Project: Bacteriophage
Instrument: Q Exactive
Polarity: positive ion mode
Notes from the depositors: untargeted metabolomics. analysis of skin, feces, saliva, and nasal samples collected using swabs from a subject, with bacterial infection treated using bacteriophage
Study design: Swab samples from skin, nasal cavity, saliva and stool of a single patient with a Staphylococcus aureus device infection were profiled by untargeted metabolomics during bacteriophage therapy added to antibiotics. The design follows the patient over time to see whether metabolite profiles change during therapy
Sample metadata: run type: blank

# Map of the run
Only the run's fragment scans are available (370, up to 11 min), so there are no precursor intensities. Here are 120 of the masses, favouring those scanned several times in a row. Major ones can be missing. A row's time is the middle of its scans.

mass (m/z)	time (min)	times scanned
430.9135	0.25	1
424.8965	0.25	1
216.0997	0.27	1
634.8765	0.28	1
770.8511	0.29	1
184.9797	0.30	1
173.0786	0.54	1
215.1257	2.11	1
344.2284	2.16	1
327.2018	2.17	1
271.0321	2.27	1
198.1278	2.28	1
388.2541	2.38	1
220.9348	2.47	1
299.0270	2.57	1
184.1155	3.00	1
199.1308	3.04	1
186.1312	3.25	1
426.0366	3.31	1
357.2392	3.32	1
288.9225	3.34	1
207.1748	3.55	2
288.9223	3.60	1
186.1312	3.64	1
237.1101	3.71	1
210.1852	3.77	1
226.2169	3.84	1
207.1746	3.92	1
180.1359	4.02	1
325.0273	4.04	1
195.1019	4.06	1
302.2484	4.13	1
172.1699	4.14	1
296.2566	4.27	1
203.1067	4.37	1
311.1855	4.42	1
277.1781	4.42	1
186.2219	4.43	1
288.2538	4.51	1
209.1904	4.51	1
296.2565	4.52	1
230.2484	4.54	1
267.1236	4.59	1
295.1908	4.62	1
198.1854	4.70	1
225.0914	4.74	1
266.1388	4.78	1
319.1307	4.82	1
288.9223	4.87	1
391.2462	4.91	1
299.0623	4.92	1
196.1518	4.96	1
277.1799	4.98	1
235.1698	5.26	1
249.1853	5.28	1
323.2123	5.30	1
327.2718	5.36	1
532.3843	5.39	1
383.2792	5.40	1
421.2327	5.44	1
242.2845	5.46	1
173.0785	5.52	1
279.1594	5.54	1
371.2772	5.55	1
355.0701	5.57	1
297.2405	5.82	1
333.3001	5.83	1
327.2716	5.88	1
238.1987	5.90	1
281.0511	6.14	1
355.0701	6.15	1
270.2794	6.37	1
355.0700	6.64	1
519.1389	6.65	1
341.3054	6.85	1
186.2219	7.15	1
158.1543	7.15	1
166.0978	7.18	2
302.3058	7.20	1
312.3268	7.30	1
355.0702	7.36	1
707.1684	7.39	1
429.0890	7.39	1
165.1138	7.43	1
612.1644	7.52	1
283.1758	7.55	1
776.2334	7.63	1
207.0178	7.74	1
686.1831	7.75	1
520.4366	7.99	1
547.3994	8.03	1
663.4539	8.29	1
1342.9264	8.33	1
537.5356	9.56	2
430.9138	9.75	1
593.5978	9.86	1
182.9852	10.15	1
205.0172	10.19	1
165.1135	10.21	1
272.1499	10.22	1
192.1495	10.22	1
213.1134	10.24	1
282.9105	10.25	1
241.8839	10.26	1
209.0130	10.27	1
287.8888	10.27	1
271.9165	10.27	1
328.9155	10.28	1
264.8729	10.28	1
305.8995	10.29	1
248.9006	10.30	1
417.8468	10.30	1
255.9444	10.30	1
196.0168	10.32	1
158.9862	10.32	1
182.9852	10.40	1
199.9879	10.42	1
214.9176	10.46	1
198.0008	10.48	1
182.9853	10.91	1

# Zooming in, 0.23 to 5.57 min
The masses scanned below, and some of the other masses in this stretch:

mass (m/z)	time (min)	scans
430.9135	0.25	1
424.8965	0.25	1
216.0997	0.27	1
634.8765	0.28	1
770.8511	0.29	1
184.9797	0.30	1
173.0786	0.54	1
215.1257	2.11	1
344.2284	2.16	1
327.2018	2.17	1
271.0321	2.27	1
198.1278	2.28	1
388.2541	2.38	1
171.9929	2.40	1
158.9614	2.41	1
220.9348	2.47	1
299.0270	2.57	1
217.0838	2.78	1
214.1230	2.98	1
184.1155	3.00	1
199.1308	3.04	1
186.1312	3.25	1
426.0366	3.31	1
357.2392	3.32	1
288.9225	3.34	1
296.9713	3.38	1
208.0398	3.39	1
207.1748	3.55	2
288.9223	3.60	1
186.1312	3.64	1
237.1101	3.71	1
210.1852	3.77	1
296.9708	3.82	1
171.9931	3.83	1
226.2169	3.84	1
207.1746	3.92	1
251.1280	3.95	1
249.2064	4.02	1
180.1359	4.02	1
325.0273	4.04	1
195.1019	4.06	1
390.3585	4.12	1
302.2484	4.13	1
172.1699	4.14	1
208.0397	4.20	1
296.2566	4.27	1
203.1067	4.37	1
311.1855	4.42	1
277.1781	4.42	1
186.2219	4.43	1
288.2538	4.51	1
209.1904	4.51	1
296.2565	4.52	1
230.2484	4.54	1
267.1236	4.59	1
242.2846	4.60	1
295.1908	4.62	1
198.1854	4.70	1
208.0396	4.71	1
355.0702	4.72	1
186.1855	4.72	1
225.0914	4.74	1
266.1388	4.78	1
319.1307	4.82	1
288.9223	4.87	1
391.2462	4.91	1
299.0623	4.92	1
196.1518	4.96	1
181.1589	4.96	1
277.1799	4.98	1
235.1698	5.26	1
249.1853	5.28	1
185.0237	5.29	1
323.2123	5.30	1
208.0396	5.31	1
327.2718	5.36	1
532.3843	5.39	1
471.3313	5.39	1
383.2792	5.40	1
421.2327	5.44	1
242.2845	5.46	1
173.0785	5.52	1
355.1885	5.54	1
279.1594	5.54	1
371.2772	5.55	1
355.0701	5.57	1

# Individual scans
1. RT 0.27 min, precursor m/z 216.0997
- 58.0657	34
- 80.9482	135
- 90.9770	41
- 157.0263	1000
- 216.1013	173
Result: Ion formula C11H15NNaO2+; adduct and structure open. This ion alone may not settle the call. Confidence 0.98.
Peaks: 216.1013 precursor | 157.0263 C8H6NaO2+ (C3H9N lost)

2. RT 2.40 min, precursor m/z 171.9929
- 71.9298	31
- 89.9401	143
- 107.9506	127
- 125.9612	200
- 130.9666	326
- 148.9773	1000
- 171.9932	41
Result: Reads as inorganic or metal-containing ion. Confidence 0.80.

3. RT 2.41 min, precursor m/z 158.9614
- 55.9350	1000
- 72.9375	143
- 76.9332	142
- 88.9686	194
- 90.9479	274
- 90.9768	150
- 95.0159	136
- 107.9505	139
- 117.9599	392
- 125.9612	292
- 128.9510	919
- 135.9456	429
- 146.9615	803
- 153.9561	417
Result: Reads as salt cluster ion. Confidence 0.80.

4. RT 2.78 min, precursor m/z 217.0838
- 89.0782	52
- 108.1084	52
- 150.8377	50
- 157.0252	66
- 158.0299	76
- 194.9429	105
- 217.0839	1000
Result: Ion formula C11H14NaO3+; adduct and structure open. This ion alone may not settle the call.

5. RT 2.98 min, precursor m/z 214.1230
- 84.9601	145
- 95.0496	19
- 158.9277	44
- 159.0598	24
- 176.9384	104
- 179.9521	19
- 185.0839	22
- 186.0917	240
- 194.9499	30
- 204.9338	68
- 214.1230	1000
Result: Best ion formula, uncertain: C14H16NO+. The call may need more than this one scan.

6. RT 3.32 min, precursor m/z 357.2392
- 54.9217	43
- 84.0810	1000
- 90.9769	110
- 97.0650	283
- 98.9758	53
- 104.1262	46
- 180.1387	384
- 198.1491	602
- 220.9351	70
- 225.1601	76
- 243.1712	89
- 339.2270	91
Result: Likely formula C18H32N2O5 ([M+H]+, ion C18H33N2O5+). Confidence 0.94. Class: Carboxylic acids and derivatives.
Peaks: 339.2270 C18H31N2O4+ (H2O lost) | 243.1712 C12H23N2O3+ | 225.1601 C12H21N2O2+ | 198.1491 C11H20NO2+ | 180.1387 C11H18NO+ | 97.0650 C6H9O+ | 84.0810 C5H10N+
Ranked candidates for C18H32N2O5 [M+H]+: 0.06 O=C(CCCCCO)NCCCCC(NC(=O)C1CCCC1)C(=O)O (in silico) | 0.04 CCC(C)C(NC(=O)C1CCCN(C(=O)CCCCCO)C1)C(=O)O (in silico) | 0.90 something else

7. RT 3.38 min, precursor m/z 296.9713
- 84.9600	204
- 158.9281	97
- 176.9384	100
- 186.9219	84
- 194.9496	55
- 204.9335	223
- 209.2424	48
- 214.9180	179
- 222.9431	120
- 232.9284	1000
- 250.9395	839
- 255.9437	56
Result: Reads as inorganic or metal-containing ion. Confidence 0.80.

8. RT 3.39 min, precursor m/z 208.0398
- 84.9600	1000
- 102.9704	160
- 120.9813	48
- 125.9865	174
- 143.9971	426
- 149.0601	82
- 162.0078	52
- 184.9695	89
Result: Reads as calcium adduct ion (CaC7H10N3O2+). Confidence 0.80.

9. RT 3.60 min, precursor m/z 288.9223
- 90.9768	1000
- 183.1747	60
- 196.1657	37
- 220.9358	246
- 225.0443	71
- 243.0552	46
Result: Reads as inorganic or metal-containing ion. Confidence 0.80.

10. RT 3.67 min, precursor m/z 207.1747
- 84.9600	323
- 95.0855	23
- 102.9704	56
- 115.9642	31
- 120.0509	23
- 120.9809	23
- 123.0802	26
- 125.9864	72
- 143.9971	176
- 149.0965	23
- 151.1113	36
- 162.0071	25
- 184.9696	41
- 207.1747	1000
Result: Best ion formula, uncertain: C14H23O+. The call may need more than this one scan.

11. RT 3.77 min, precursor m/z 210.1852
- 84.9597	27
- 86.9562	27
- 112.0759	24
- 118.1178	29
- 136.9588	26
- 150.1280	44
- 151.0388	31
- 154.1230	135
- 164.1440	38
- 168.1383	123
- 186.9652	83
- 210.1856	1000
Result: Best ion formula, uncertain: C13H24NO+. A better scan would help confirm this. Confidence 0.80.
Peaks: 210.1856 precursor | 168.1383 C10H18NO+ (C3H6 lost) | 164.1440 C11H18N+ (C2H6O lost) | 154.1230 C9H16NO+ (C4H8 lost) | 150.1280 C10H16N+ (C3H8O lost) | 112.0759 C6H10NO+ (C7H14 lost)

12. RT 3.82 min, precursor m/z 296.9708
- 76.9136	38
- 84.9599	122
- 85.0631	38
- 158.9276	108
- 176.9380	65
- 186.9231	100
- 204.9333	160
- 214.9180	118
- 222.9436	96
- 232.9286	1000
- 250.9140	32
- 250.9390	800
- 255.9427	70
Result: Reads as inorganic or metal-containing ion. Confidence 0.80.

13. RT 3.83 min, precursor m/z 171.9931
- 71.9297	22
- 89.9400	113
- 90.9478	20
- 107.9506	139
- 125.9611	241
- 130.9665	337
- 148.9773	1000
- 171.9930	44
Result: Reads as inorganic or metal-containing ion. Confidence 0.80.

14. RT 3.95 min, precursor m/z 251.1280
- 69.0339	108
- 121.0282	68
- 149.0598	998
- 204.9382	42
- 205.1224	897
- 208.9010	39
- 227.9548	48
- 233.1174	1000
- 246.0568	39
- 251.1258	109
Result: Likely formula C14H18O4 ([M+H]+, ion C14H19O4+). Confidence 1.00. Class: Organooxygen compounds.
Peaks: 251.1258 precursor | 233.1174 C14H17O3+ (H2O lost) | 205.1224 C13H17O2+ (CH2O2 lost) | 149.0598 C9H9O2+ | 121.0282 C7H5O2+ | 69.0339 C4H5O+
Ranked candidates for C14H18O4 [M+H]+: 0.22 5-(4-ethoxyphenyl)-3-methyl-5-oxopentanoic acid, CCOc1ccc(C(=O)CC(C)CC(=O)O)cc1 | 0.17 6-(4-ethoxyphenyl)-6-oxohexanoic acid, CCOc1ccc(C(=O)CCCCC(=O)O)cc1 | 0.61 something else

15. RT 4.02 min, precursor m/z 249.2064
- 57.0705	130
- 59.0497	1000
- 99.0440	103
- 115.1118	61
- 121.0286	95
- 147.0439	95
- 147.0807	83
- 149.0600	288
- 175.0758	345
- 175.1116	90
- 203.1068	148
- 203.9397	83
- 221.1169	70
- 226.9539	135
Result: Likely formula C13H28O4 ([M+H]+, ion C13H29O4+). Confidence 0.88.
Peaks: 115.1118 C7H15O+ | 99.0440 C5H7O2+ | 59.0497 C3H7O+ | 57.0705 C4H9+
Ranked candidates for C13H28O4 [M+H]+: 0.13 Tripropylene glycol butyl ether, CCCCOC(CC)OC(C)COC(O)CC | 0.04 1-[1-(1-butoxypropan-2-yloxy)propan-2-yloxy]propan-1-ol, CCCCOCC(C)OCC(C)OC(O)CC | 0.03 Tri(propylene glycol) butyl ether, CCCCOCC(C)OCC(C)OCC(C)O | 0.80 something else

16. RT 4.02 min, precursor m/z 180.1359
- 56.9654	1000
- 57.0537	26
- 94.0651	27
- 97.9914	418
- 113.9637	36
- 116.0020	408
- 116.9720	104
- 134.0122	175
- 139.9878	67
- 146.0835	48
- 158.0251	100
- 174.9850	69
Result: Ion formula C9H19NNaO+; adduct and structure open. This ion alone may not settle the call. Some main peaks are unassigned, so the spectrum may be mixed.

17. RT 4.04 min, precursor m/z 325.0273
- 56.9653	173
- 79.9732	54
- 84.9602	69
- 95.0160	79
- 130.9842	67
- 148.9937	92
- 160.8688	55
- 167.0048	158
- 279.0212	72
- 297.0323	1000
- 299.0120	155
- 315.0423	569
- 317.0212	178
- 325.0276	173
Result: Reads as calcium adduct ion (CaC9H17O8S+). Confidence 0.63.

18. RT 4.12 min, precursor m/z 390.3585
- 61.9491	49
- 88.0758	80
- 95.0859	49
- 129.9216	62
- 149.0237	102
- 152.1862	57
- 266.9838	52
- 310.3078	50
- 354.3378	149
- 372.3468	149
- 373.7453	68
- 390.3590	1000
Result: Best ion formula, uncertain: C22H48NO4+.

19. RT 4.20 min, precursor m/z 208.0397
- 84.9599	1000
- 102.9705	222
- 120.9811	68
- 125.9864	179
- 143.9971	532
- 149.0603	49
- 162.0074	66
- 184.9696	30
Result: Reads as calcium adduct ion (CaC7H10N3O2+). Confidence 0.80.

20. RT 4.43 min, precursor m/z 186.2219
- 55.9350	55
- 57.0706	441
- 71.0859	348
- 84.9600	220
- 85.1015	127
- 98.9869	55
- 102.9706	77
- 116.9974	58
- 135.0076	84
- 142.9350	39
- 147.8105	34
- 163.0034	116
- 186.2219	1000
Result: Ion formula C12H28N+; adduct and structure open. Confidence 0.98. Class: Organonitrogen compounds. A better scan would help confirm this.
Peaks: 186.2219 precursor | 85.1015 C6H13+ | 71.0859 C5H11+ | 57.0706 C4H9+

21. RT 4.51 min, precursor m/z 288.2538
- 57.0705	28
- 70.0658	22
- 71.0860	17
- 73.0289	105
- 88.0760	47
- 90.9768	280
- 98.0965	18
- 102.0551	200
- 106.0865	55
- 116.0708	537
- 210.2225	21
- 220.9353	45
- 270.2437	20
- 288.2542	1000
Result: Likely 2-(dodecylamino)-3-hydroxybutanoic acid, CCCCCCCCCCCCNC(C(=O)O)C(C)O or a close isomer (C16H33NO3, [M+H]+). Confidence 0.79.
Peaks: 288.2542 precursor | 116.0708 C5H10NO2+ | 106.0865 C4H12NO2+ | 102.0551 C4H8NO2+ | 88.0760 C4H10NO+ | 73.0289 C3H5O2+ | 70.0658 C4H8N+ | 57.0705 C4H9+
Ranked candidates for C16H33NO3 [M+H]+: 0.35 2-(dodecylamino)-3-hydroxybutanoic acid, CCCCCCCCCCCCNC(C(=O)O)C(C)O | 0.06 3-[2-hydroxydodecyl(methyl)amino]propanoic acid, CCCCCCCCCCC(O)CN(C)CCC(=O)O | 0.59 something else

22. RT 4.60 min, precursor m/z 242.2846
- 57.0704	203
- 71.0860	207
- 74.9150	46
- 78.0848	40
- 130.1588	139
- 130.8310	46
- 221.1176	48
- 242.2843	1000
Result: Ion formula C16H36N+; adduct and structure open. Confidence 1.00. Class: Organonitrogen compounds.
Peaks: 242.2843 precursor | 130.1588 C8H20N+ | 71.0860 C5H11+ | 57.0704 C4H9+

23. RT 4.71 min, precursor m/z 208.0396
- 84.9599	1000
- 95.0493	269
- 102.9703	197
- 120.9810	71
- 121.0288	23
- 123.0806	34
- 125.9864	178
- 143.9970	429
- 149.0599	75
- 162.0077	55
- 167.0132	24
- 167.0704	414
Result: Reads as calcium adduct ion (CaC7H10N3O2+). Confidence 0.80.

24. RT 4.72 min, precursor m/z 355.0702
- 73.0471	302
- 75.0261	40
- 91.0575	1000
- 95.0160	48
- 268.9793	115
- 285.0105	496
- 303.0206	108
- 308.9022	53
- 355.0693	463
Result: Reads as siloxane background ion. Confidence 0.95.

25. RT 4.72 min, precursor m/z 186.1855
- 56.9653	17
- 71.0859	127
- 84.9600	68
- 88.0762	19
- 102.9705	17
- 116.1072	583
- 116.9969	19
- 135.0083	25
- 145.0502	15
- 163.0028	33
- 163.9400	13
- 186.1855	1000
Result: Likely formula C11H23NO ([M+H]+, ion C11H24NO+). Confidence 0.98.
Peaks: 186.1855 precursor | 116.1072 C6H14NO+ (C5H10 lost) | 71.0859 C5H11+
Ranked candidates for C11H23NO [M+H]+: 0.20 CCC(C)CNC(=O)C(C)C(C)C (in silico) | 0.05 3-methyl-N-(2-methylbutyl)pentanamide, CCC(C)CNC(=O)CC(C)CC | 0.05 N-[(2S)-2-methylbutyl]hexanamide, CCCCCC(=O)NCC(C)CC | 0.03 N-pentylhexanamide, CCCCCNC(=O)CCCCC | 0.67 something else

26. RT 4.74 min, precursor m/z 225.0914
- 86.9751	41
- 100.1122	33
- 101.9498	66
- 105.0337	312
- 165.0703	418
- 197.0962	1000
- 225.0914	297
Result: [M+H-H2O]+ of C15H14O3; best candidate, uncertain: methyl 2-hydroxy-2,2-diphenylacetate, COC(=O)C(O)(c1ccccc1)c1ccccc1. Confidence 0.69.
Peaks: 225.0914 precursor | 197.0962 C14H13O+ (CO lost) | 165.0703 C13H9+ (C2H4O2 lost) | 105.0337 C7H5O+
Ranked candidates for C15H14O3 [M+H-H2O]+: 0.69 methyl 2-hydroxy-2,2-diphenylacetate, COC(=O)C(O)(c1ccccc1)c1ccccc1 | 0.31 something else

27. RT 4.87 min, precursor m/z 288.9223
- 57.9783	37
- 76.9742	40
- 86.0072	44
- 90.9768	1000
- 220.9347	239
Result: Reads as inorganic or metal-containing ion. Confidence 0.65.

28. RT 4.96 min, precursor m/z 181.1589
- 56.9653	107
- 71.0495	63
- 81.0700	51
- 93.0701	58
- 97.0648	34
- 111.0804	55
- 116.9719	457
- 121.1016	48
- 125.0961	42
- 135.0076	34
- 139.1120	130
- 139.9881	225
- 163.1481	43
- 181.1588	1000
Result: Likely formula C12H20O ([M+H]+, ion C12H21O+).

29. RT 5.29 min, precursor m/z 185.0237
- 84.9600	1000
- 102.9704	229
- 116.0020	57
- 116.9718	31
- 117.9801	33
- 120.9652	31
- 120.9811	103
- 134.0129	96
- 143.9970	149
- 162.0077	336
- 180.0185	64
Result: Reads as calcium adduct ion (CaC5H9N2O3+). Confidence 0.93.

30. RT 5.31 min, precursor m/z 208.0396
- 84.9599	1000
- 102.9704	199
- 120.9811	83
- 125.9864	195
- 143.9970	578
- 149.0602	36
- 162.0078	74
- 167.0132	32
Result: Reads as calcium adduct ion (CaC7H10N3O2+). Confidence 0.80.

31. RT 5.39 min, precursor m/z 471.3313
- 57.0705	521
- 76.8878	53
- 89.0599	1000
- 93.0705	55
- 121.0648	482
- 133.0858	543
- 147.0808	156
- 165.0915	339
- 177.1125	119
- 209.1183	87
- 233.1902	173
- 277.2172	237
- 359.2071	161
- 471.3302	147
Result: [M+H]+ of C26H46O7, probably CC(C)(C)CC(C)(C)c1ccc(OCCOCCOCCOCCOCCOCCO)cc1. Confidence 0.77. Class: Benzene and substituted derivatives.
Peaks: 471.3302 precursor | 359.2071 C18H31O7+ (*c1ccc(OCCOCCOCCOCCOCCOCCO)cc1) | 277.2172 C18H29O2+ (*CCOCCOc1ccc(C(C)(C)CC(C)(C)C)cc1) | 233.1902 C16H25O+ (*CCOc1ccc(C(C)(C)CC(C)(C)C)cc1) | 209.1183 C12H17O3+ | 165.0915 C10H13O2+ | 147.0808 C10H11O+ | 121.0648 C8H9O+ | 93.0705 C7H9+ | 57.0705 C4H9+ (*C(C)(C)C)
Ranked candidates for C26H46O7 [M+H]+: 0.77 CC(C)(C)CC(C)(C)c1ccc(OCCOCCOCCOCCOCCOCCO)cc1 | 0.23 something else

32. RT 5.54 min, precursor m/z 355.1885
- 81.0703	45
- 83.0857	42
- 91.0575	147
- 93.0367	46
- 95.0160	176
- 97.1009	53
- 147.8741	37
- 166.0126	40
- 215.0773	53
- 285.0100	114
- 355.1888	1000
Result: Not annotated.

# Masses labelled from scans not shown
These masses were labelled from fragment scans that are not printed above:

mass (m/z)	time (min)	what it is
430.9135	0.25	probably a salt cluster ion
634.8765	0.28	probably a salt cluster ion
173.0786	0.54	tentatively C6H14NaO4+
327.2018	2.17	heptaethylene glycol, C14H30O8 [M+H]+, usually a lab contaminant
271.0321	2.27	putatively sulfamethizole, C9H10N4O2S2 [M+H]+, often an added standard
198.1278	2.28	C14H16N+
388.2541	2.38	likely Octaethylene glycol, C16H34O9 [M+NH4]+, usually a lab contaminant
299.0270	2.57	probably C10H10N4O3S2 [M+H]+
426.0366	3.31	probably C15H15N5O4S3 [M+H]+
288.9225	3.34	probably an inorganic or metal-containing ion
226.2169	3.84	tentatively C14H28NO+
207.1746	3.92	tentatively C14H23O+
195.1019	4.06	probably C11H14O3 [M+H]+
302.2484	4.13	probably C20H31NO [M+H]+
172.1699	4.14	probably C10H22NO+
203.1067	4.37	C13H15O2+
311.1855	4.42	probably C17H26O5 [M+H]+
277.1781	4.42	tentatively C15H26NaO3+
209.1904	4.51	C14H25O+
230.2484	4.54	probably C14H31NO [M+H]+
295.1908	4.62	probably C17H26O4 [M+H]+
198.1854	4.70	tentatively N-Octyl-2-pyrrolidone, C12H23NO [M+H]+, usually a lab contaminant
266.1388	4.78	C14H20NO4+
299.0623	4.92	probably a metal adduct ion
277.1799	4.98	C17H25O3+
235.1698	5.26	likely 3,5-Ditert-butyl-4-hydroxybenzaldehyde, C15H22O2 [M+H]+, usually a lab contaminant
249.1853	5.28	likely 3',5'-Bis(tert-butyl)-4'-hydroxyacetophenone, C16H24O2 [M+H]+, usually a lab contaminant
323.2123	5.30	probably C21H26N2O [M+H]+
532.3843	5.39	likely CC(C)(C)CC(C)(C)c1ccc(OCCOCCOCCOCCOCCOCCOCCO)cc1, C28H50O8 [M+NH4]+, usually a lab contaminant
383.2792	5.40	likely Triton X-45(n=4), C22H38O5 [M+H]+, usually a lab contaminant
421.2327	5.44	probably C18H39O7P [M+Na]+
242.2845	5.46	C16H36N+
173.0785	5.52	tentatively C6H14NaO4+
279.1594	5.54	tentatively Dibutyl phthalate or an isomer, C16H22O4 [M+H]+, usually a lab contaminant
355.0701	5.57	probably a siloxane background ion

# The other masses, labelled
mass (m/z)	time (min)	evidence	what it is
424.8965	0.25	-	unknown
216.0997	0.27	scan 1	probably C11H15NNaO2+
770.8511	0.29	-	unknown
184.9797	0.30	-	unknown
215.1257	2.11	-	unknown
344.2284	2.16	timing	probably [M+NH4]+ of the molecule that gives 327.2018 (heptaethylene glycol), usually a lab contaminant
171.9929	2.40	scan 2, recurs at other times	probably an inorganic or metal-containing ion (perhaps background, or a peak's tail)
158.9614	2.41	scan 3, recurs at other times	probably a salt cluster ion (perhaps background, or a peak's tail)
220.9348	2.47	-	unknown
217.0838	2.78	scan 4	probably C11H14NaO3+
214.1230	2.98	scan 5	tentatively C14H16NO+
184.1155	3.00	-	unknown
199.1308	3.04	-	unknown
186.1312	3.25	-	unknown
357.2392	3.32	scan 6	probably C18H32N2O5 [M+H]+
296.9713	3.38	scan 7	probably an inorganic or metal-containing ion
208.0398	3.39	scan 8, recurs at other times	probably a calcium adduct ion (perhaps background, or a peak's tail)
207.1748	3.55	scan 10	tentatively C14H23O+
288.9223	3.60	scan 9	probably an inorganic or metal-containing ion
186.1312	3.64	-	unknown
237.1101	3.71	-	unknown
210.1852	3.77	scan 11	tentatively C13H24NO+
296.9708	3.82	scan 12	probably an inorganic or metal-containing ion
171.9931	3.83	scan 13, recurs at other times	probably an inorganic or metal-containing ion (perhaps background, or a peak's tail)
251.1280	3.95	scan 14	probably C14H18O4 [M+H]+
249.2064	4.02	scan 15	probably C13H28O4 [M+H]+
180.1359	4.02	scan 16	probably C9H19NNaO+ (the spectrum may be mixed)
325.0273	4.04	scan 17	probably a calcium adduct ion
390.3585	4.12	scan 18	tentatively C22H48NO4+
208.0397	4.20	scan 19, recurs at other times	probably a calcium adduct ion (perhaps background, or a peak's tail)
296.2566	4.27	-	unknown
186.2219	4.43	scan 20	probably C12H28N+
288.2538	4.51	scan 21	likely 2-(dodecylamino)-3-hydroxybutanoic acid or an isomer, C16H33NO3 [M+H]+
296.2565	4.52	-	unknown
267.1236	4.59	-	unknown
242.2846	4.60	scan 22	C16H36N+
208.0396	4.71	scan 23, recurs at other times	probably a calcium adduct ion (perhaps background, or a peak's tail)
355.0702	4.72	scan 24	probably a siloxane background ion
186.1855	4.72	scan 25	probably C11H23NO [M+H]+
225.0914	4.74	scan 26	tentatively methyl 2-hydroxy-2,2-diphenylacetate, C15H14O3 [M+H-H2O]+
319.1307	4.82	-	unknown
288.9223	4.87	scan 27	probably an inorganic or metal-containing ion
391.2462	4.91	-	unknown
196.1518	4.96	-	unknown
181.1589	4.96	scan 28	probably C12H20O [M+H]+
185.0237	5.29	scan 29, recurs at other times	probably a calcium adduct ion (perhaps background, or a peak's tail)
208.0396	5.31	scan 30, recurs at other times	probably a calcium adduct ion (perhaps background, or a peak's tail)
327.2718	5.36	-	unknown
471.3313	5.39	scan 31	likely CC(C)(C)CC(C)(C)c1ccc(OCCOCCOCCOCCOCCOCCO)cc1, C26H46O7 [M+H]+, usually a lab contaminant
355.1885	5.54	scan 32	unknown
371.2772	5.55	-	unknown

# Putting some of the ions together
- At 2.17 min, 2 masses probably come from one molecule, heptaethylene glycol (C14H30O8), usually a lab contaminant: 327.2018 [M+H]+ and 344.2284 [M+NH4]+.